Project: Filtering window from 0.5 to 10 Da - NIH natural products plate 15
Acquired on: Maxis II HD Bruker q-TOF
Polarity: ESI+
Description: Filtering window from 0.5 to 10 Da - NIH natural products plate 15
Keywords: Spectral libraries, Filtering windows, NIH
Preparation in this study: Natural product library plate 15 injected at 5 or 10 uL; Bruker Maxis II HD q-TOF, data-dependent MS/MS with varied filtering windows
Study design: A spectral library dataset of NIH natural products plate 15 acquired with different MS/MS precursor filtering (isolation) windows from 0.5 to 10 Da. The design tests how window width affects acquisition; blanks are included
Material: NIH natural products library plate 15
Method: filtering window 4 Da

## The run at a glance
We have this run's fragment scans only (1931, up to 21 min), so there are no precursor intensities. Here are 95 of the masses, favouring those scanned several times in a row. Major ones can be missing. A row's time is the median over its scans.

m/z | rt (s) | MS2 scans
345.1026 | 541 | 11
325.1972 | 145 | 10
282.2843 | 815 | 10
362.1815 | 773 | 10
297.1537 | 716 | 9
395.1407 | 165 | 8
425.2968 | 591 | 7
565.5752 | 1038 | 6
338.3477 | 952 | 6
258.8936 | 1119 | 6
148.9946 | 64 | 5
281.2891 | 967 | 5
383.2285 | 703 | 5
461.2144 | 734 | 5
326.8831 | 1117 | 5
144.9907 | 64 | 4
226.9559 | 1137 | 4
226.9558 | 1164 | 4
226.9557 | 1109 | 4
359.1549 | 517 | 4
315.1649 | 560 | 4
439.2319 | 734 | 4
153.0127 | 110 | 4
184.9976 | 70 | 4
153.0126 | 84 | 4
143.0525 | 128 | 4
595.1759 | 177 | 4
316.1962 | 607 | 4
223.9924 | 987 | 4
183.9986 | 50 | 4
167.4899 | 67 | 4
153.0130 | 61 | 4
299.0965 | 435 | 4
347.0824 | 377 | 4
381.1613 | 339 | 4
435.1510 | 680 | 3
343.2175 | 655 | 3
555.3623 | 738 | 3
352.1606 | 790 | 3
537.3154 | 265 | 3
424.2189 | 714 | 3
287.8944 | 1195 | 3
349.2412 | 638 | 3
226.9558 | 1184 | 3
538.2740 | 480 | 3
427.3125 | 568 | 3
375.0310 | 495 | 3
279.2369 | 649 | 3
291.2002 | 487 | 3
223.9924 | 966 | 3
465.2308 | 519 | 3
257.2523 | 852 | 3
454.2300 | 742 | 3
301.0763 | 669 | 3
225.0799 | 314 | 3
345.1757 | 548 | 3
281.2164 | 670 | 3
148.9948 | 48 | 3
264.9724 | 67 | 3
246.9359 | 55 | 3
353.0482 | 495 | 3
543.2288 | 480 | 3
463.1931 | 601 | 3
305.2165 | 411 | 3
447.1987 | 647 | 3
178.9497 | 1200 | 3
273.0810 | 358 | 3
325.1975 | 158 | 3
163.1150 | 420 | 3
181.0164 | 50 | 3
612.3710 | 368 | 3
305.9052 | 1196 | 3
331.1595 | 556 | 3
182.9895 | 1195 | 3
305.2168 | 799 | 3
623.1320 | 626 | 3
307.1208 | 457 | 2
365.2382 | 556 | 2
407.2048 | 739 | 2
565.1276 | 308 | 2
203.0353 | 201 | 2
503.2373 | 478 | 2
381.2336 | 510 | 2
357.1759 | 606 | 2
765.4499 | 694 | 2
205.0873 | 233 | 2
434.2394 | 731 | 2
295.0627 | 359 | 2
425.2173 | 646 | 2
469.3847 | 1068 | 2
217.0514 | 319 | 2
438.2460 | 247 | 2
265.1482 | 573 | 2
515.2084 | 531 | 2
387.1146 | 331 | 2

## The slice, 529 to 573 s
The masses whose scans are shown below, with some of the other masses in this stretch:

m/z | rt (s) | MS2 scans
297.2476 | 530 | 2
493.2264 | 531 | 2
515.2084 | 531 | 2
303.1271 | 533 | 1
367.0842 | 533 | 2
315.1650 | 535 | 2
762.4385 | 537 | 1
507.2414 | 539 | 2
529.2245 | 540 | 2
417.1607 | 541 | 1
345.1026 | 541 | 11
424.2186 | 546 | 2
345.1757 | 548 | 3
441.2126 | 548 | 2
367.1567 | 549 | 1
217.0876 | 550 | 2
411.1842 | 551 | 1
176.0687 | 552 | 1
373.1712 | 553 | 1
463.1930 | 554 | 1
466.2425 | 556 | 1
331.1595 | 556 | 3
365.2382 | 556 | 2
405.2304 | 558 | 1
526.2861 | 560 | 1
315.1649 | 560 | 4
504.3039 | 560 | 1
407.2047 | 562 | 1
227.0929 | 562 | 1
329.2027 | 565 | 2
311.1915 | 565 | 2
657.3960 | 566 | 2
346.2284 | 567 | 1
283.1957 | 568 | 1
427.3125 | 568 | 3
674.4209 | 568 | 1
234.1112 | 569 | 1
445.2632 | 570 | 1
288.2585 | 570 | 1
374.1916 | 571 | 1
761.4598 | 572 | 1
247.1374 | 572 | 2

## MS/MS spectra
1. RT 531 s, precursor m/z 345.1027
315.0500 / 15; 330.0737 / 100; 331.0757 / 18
Tentative composition C18H17O7+.
Peak formulas, by exact mass:
- 315.0500: C16H11O7+ loss of C2H6
Possible structures for C18H16O7 [M+H]+ (probability):
- Cirsilineol, COc1cc(-c2cc(=O)c3c(O)c(OC)c(OC)cc3o2)ccc1O 0.12
- Eupatorin, COc1ccc(-c2cc(=O)c3c(O)c(OC)c(OC)cc3o2)cc1O 0.07
- Ayanin, COc1cc(O)c2c(=O)c(OC)c(-c3ccc(OC)c(O)c3)oc2c1 0.06
- Eupatilin, COc1ccc(-c2cc(=O)c3c(O)c(OC)c(O)cc3o2)cc1OC 0.04
- Pachypodol, COc1cc(O)c2c(=O)c(OC)c(-c3ccc(O)c(OC)c3)oc2c1 0.04
- none of these 0.67

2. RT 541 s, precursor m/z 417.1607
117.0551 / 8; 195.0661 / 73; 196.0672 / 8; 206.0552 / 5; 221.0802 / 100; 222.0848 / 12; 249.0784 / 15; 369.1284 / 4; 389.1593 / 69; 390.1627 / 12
Tentative composition C22H25O8+.
Peak formulas, by exact mass:
- 117.0551: C5H9O3+
- 195.0661: C10H11O4+
- 221.0802: C12H13O4+
- 389.1593: C21H25O7+ loss of CO

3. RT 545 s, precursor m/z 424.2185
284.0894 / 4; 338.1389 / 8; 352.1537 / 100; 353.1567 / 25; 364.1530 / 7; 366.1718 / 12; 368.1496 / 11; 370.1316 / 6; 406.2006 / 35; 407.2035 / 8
C25H30NO5+; most likely C25H29NO5 as [M+H]+. No structure assigned. Class: Quinolines and derivatives.
Peak formulas, by exact mass:
- 338.1389: C20H20NO4+ loss of C5H10O
- 352.1537: C21H22NO4+ loss of C4H8O
- 364.1530: C22H22NO4+ loss of C3H8O
- 366.1718: C22H24NO4+ loss of C3H6O
- 368.1496: C21H22NO5+ loss of C4H8
- 406.2006: C25H28NO4+ loss of H2O

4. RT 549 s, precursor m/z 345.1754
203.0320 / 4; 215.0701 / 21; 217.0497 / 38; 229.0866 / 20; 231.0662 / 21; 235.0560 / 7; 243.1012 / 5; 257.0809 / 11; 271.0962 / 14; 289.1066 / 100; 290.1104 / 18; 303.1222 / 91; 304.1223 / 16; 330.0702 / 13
Tentative composition C20H25O5+.
Peak formulas, by exact mass:
- 215.0701: C13H11O3+
- 217.0497: C12H9O4+
- 229.0866: C14H13O3+
- 231.0662: C13H11O4+
- 243.1012: C15H15O3+
- 257.0809: C15H13O4+ loss of C5H12O
- 271.0962: C16H15O4+ loss of C4H10O
- 289.1066: C16H17O5+ loss of C4H8
- 303.1222: C17H19O5+ loss of C3H6

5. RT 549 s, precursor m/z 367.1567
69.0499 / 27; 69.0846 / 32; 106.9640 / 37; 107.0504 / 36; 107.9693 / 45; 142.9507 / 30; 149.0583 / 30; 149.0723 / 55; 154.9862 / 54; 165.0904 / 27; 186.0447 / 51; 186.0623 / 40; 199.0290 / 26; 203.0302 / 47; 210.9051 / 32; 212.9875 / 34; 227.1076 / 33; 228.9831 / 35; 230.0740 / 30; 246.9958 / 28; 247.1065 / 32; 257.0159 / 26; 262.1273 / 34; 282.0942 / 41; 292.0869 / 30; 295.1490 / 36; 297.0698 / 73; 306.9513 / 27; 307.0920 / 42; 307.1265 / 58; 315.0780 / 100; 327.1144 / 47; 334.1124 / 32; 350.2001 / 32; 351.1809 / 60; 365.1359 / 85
Tentative composition C20H24NaO5+. Another ion of the same compound would help confirm this.

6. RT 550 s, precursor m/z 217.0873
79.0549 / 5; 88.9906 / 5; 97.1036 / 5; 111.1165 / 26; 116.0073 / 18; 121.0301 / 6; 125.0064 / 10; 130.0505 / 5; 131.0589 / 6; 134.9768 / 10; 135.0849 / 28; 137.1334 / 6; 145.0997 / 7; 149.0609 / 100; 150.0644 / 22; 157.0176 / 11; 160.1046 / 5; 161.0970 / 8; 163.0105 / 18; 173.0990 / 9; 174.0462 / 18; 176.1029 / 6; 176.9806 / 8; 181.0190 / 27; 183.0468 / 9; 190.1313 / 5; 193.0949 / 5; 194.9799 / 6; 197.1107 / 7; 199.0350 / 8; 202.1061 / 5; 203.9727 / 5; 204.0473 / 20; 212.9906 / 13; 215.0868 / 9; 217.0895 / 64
Small ions: 111.1165 C8H15+. No formula scored well. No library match.

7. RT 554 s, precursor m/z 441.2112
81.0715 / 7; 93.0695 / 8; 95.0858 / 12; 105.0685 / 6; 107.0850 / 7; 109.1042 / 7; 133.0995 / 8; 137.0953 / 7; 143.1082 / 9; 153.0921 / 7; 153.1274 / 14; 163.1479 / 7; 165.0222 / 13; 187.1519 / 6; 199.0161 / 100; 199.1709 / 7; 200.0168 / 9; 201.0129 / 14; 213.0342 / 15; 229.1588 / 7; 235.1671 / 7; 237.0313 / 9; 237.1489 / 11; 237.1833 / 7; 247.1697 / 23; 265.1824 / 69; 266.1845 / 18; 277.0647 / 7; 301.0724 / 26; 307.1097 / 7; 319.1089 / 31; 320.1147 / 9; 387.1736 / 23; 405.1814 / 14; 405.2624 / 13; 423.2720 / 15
Small ions: 143.1082 C8H15O2+, 95.0858 C7H11+. No formula scored well. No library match.

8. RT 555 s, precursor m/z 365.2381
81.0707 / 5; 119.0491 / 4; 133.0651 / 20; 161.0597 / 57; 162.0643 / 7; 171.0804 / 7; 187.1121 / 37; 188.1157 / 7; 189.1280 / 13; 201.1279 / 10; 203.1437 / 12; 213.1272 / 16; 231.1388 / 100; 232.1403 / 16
Candidate ion formulas, none certain: C21H34ClN2O+, score 0.09. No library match.

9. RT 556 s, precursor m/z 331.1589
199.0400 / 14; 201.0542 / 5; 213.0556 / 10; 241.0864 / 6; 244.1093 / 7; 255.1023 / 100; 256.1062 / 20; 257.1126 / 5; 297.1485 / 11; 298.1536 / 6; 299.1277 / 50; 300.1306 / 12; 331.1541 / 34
Tentative composition C19H23O5+.
Peak formulas, by exact mass:
- 199.0400: C12H7O3+
- 201.0542: C12H9O3+
- 213.0556: C13H9O3+
- 241.0864: C15H13O3+ loss of C4H10O2
- 255.1023: C16H15O3+ loss of C3H8O2
- 299.1277: C18H19O4+ loss of CH4O
- 331.1541: C19H23O5+ precursor

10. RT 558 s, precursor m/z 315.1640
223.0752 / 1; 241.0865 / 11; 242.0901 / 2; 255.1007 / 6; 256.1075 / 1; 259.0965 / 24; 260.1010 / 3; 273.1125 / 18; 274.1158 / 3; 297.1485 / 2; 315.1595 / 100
Tentatively C=CC(C)(C)c1cc2cc3c(cc2oc1=O)OC(C(C)(C)O)C3 (C19H22O4, [M+H]+). Class: Coumarins and derivatives.
Peak formulas, by exact mass:
- 241.0865: C15H13O3+ loss of C4H10O
- 255.1007: C16H15O3+ loss of C3H8O
- 259.0965: C15H15O4+ loss of C4H8
- 273.1125: C16H17O4+ loss of C3H6
- 297.1485: C19H21O3+ loss of H2O
- 315.1595: C19H23O4+ precursor
Possible structures for C19H22O4 [M+H]+ (probability):
- C=CC(C)(C)c1cc2cc3c(cc2oc1=O)OC(C(C)(C)O)C3 0.56
- C=CC(C)(C)c1cc2ccc3c(c2oc1=O)CC(C(C)(C)O)O3 0.05
- none of these 0.39

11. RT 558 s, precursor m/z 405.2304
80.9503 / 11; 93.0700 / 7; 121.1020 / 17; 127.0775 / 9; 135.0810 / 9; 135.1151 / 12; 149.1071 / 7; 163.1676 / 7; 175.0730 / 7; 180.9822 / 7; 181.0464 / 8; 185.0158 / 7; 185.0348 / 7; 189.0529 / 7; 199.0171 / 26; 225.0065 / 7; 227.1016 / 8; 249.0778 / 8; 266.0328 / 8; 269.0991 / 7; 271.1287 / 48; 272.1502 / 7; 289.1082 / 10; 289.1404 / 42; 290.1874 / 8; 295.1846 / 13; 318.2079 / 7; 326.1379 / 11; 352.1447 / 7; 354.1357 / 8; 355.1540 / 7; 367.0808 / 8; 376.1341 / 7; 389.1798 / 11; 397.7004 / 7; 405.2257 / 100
Tentative composition C21H34NaO6+. A better scan would help confirm this.

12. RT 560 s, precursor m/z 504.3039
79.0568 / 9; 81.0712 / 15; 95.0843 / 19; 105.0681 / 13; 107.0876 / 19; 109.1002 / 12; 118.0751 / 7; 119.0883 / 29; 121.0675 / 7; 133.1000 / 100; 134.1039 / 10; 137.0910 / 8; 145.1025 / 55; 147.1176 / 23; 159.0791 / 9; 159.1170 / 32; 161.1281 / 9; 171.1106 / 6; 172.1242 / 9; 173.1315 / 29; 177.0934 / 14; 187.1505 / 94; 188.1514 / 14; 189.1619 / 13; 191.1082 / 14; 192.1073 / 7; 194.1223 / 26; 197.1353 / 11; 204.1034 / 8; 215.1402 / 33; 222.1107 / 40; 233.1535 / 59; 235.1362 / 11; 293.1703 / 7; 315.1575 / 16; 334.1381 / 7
Small ions: 159.1170 C12H15+, 147.1176 C11H15+, 145.1025 C11H13+, 81.0712 C6H9+. No formula scored well. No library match.

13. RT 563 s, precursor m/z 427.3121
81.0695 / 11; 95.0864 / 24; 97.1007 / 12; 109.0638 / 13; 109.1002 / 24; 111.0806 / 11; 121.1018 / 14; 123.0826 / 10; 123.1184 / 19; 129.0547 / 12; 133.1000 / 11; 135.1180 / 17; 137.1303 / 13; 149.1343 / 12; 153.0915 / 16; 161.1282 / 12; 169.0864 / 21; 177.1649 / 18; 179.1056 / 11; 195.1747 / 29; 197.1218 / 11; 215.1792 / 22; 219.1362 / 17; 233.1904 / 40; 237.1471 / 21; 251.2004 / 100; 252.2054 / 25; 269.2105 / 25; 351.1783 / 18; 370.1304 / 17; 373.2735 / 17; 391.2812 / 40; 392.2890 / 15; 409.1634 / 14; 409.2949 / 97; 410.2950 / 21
Small ions: 135.1180 C10H15+, 121.1018 C9H13+, 97.1007 C7H13+, 95.0864 C7H11+. No formula scored well. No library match.

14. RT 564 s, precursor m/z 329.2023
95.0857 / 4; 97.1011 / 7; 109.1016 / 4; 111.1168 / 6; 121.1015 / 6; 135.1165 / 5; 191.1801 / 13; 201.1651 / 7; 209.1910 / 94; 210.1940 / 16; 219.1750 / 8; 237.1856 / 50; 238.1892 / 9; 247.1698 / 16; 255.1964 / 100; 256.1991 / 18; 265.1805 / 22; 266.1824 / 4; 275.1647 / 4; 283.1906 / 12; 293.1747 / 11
Small ions: 121.1015 C9H13+, 111.1168 C8H15+, 97.1011 C7H13+. No formula scored well. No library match.

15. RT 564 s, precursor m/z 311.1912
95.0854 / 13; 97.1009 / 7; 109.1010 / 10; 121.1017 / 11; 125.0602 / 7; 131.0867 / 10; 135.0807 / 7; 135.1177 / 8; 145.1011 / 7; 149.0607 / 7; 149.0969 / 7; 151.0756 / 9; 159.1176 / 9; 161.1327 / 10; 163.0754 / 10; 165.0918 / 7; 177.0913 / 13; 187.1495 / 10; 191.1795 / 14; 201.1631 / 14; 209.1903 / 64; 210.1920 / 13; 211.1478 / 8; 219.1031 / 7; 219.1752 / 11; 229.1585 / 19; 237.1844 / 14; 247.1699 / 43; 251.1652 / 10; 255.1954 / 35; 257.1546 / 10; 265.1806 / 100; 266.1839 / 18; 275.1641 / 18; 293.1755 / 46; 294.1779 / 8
Small ions: 161.1327 C12H17+, 159.1176 C12H15+, 135.1177 C10H15+, 131.0867 C10H11+, 121.1017 C9H13+, 97.1009 C7H13+, 95.0854 C7H11+. No formula scored well. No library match.

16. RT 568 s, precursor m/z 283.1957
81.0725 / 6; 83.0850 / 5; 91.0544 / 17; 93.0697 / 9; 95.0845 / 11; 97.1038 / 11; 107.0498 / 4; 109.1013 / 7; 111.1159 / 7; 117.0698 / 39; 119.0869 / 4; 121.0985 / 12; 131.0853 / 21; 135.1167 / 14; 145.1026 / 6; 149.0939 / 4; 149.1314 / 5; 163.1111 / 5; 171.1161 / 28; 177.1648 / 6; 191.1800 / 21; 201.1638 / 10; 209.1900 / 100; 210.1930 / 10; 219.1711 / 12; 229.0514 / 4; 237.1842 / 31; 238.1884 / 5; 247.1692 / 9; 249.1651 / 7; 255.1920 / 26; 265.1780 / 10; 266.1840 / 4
Small ions: 109.1013 C8H13+, 91.0544 C7H7+, 83.0850 C6H11+. Possible markers: 91.0544 (benzyl or tropylium). No formula scored well. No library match.

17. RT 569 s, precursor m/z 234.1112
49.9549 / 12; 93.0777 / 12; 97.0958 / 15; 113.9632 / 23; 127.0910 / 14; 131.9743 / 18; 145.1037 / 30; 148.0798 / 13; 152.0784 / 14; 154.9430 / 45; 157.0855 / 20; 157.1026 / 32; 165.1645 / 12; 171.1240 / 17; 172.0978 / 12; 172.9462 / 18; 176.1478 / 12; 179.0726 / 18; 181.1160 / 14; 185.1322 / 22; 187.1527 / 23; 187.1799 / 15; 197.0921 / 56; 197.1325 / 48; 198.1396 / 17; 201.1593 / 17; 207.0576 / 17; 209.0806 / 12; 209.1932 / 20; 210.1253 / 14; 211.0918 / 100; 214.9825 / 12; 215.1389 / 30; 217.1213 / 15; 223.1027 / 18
No formula scored well. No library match.

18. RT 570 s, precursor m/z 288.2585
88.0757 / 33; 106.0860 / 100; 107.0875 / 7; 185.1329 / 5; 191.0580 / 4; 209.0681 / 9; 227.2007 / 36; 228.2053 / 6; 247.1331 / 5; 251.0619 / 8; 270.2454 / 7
Small ions: 88.0757 C4H10NO+. No formula scored well. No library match.

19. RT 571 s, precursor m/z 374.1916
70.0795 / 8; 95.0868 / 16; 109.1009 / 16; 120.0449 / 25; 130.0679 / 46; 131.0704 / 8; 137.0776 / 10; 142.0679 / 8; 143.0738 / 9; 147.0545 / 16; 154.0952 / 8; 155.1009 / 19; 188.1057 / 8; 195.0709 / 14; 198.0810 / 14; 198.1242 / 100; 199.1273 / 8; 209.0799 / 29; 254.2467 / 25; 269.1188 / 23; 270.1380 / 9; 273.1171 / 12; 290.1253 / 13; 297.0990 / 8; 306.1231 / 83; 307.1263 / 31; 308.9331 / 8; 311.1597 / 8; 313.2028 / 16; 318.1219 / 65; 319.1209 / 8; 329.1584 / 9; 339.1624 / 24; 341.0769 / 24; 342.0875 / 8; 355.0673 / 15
Tentative composition C23H24N3O2+. A better scan would help confirm this.
Peak formulas, by exact mass:
- 95.0868: C7H11+
- 109.1009: C8H13+
- 120.0449: C7H6NO+
- 147.0545: C8H7N2O+
- 198.1242: C9H16N3O2+
- 306.1231: C18H16N3O2+ loss of C5H8
- 318.1219: C19H16N3O2+ loss of C4H8
Possible structures for C23H23N3O2 [M+H]+ (probability):
- Takakiamide, CC(C)=CCn1cc(CC2NC(=O)c3ccccc3NC2=O)c2ccccc21 0.19
- Aszonalenin, C=CC(C)(C)C12CC3C(=O)Nc4ccccc4C(=O)N3C1Nc1ccccc12 0.05
- none of these 0.76

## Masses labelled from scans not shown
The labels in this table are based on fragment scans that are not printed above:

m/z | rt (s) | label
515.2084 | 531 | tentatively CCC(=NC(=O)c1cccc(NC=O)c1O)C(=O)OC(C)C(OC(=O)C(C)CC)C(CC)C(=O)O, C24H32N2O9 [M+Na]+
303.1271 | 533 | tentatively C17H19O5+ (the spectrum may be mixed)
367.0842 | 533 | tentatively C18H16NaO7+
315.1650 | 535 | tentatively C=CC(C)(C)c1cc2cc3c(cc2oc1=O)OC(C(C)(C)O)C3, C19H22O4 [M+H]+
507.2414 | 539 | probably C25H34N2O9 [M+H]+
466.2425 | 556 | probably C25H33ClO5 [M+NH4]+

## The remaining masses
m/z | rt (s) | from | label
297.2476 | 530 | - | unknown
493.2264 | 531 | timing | probably [M+H]+ of the molecule that gives 515.2084 (C24H32N2O9)
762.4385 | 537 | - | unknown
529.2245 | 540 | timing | probably [M+Na]+ of the molecule that gives 507.2414 (C25H34N2O9)
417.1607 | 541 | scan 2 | tentatively C22H25O8+
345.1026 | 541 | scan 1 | tentatively C18H17O7+
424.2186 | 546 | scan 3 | probably C25H29NO5 [M+H]+
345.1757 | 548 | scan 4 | tentatively C20H25O5+
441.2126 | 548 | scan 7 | unknown
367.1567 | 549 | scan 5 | tentatively C20H24NaO5+
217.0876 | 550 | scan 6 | unknown
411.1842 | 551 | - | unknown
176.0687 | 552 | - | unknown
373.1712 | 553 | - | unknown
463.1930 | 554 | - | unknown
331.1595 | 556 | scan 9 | tentatively C19H23O5+
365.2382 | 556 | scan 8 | unknown
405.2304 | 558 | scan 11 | tentatively C21H34NaO6+
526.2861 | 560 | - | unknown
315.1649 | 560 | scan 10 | tentatively C=CC(C)(C)c1cc2cc3c(cc2oc1=O)OC(C(C)(C)O)C3, C19H22O4 [M+H]+
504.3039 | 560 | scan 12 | unknown
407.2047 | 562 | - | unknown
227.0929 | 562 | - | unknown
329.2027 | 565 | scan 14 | unknown
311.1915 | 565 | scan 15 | unknown
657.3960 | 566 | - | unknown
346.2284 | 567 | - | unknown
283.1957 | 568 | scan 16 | unknown
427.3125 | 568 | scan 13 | unknown
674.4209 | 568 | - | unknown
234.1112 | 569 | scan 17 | unknown
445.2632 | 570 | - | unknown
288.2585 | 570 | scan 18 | unknown
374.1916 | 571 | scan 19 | tentatively C23H24N3O2+
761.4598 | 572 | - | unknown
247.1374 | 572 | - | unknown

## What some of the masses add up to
- At 531 s, 2 masses probably come from one molecule, tentatively CCC(=NC(=O)c1cccc(NC=O)c1O)C(=O)OC(C)C(OC(=O)C(C)CC)C(CC)C(=O)O (C24H32N2O9): 515.2084 [M+Na]+ and 493.2264 [M+H]+.
- At 539 s, 2 masses probably come from one molecule, C25H34N2O9: 507.2414 [M+H]+ and 529.2245 [M+Na]+.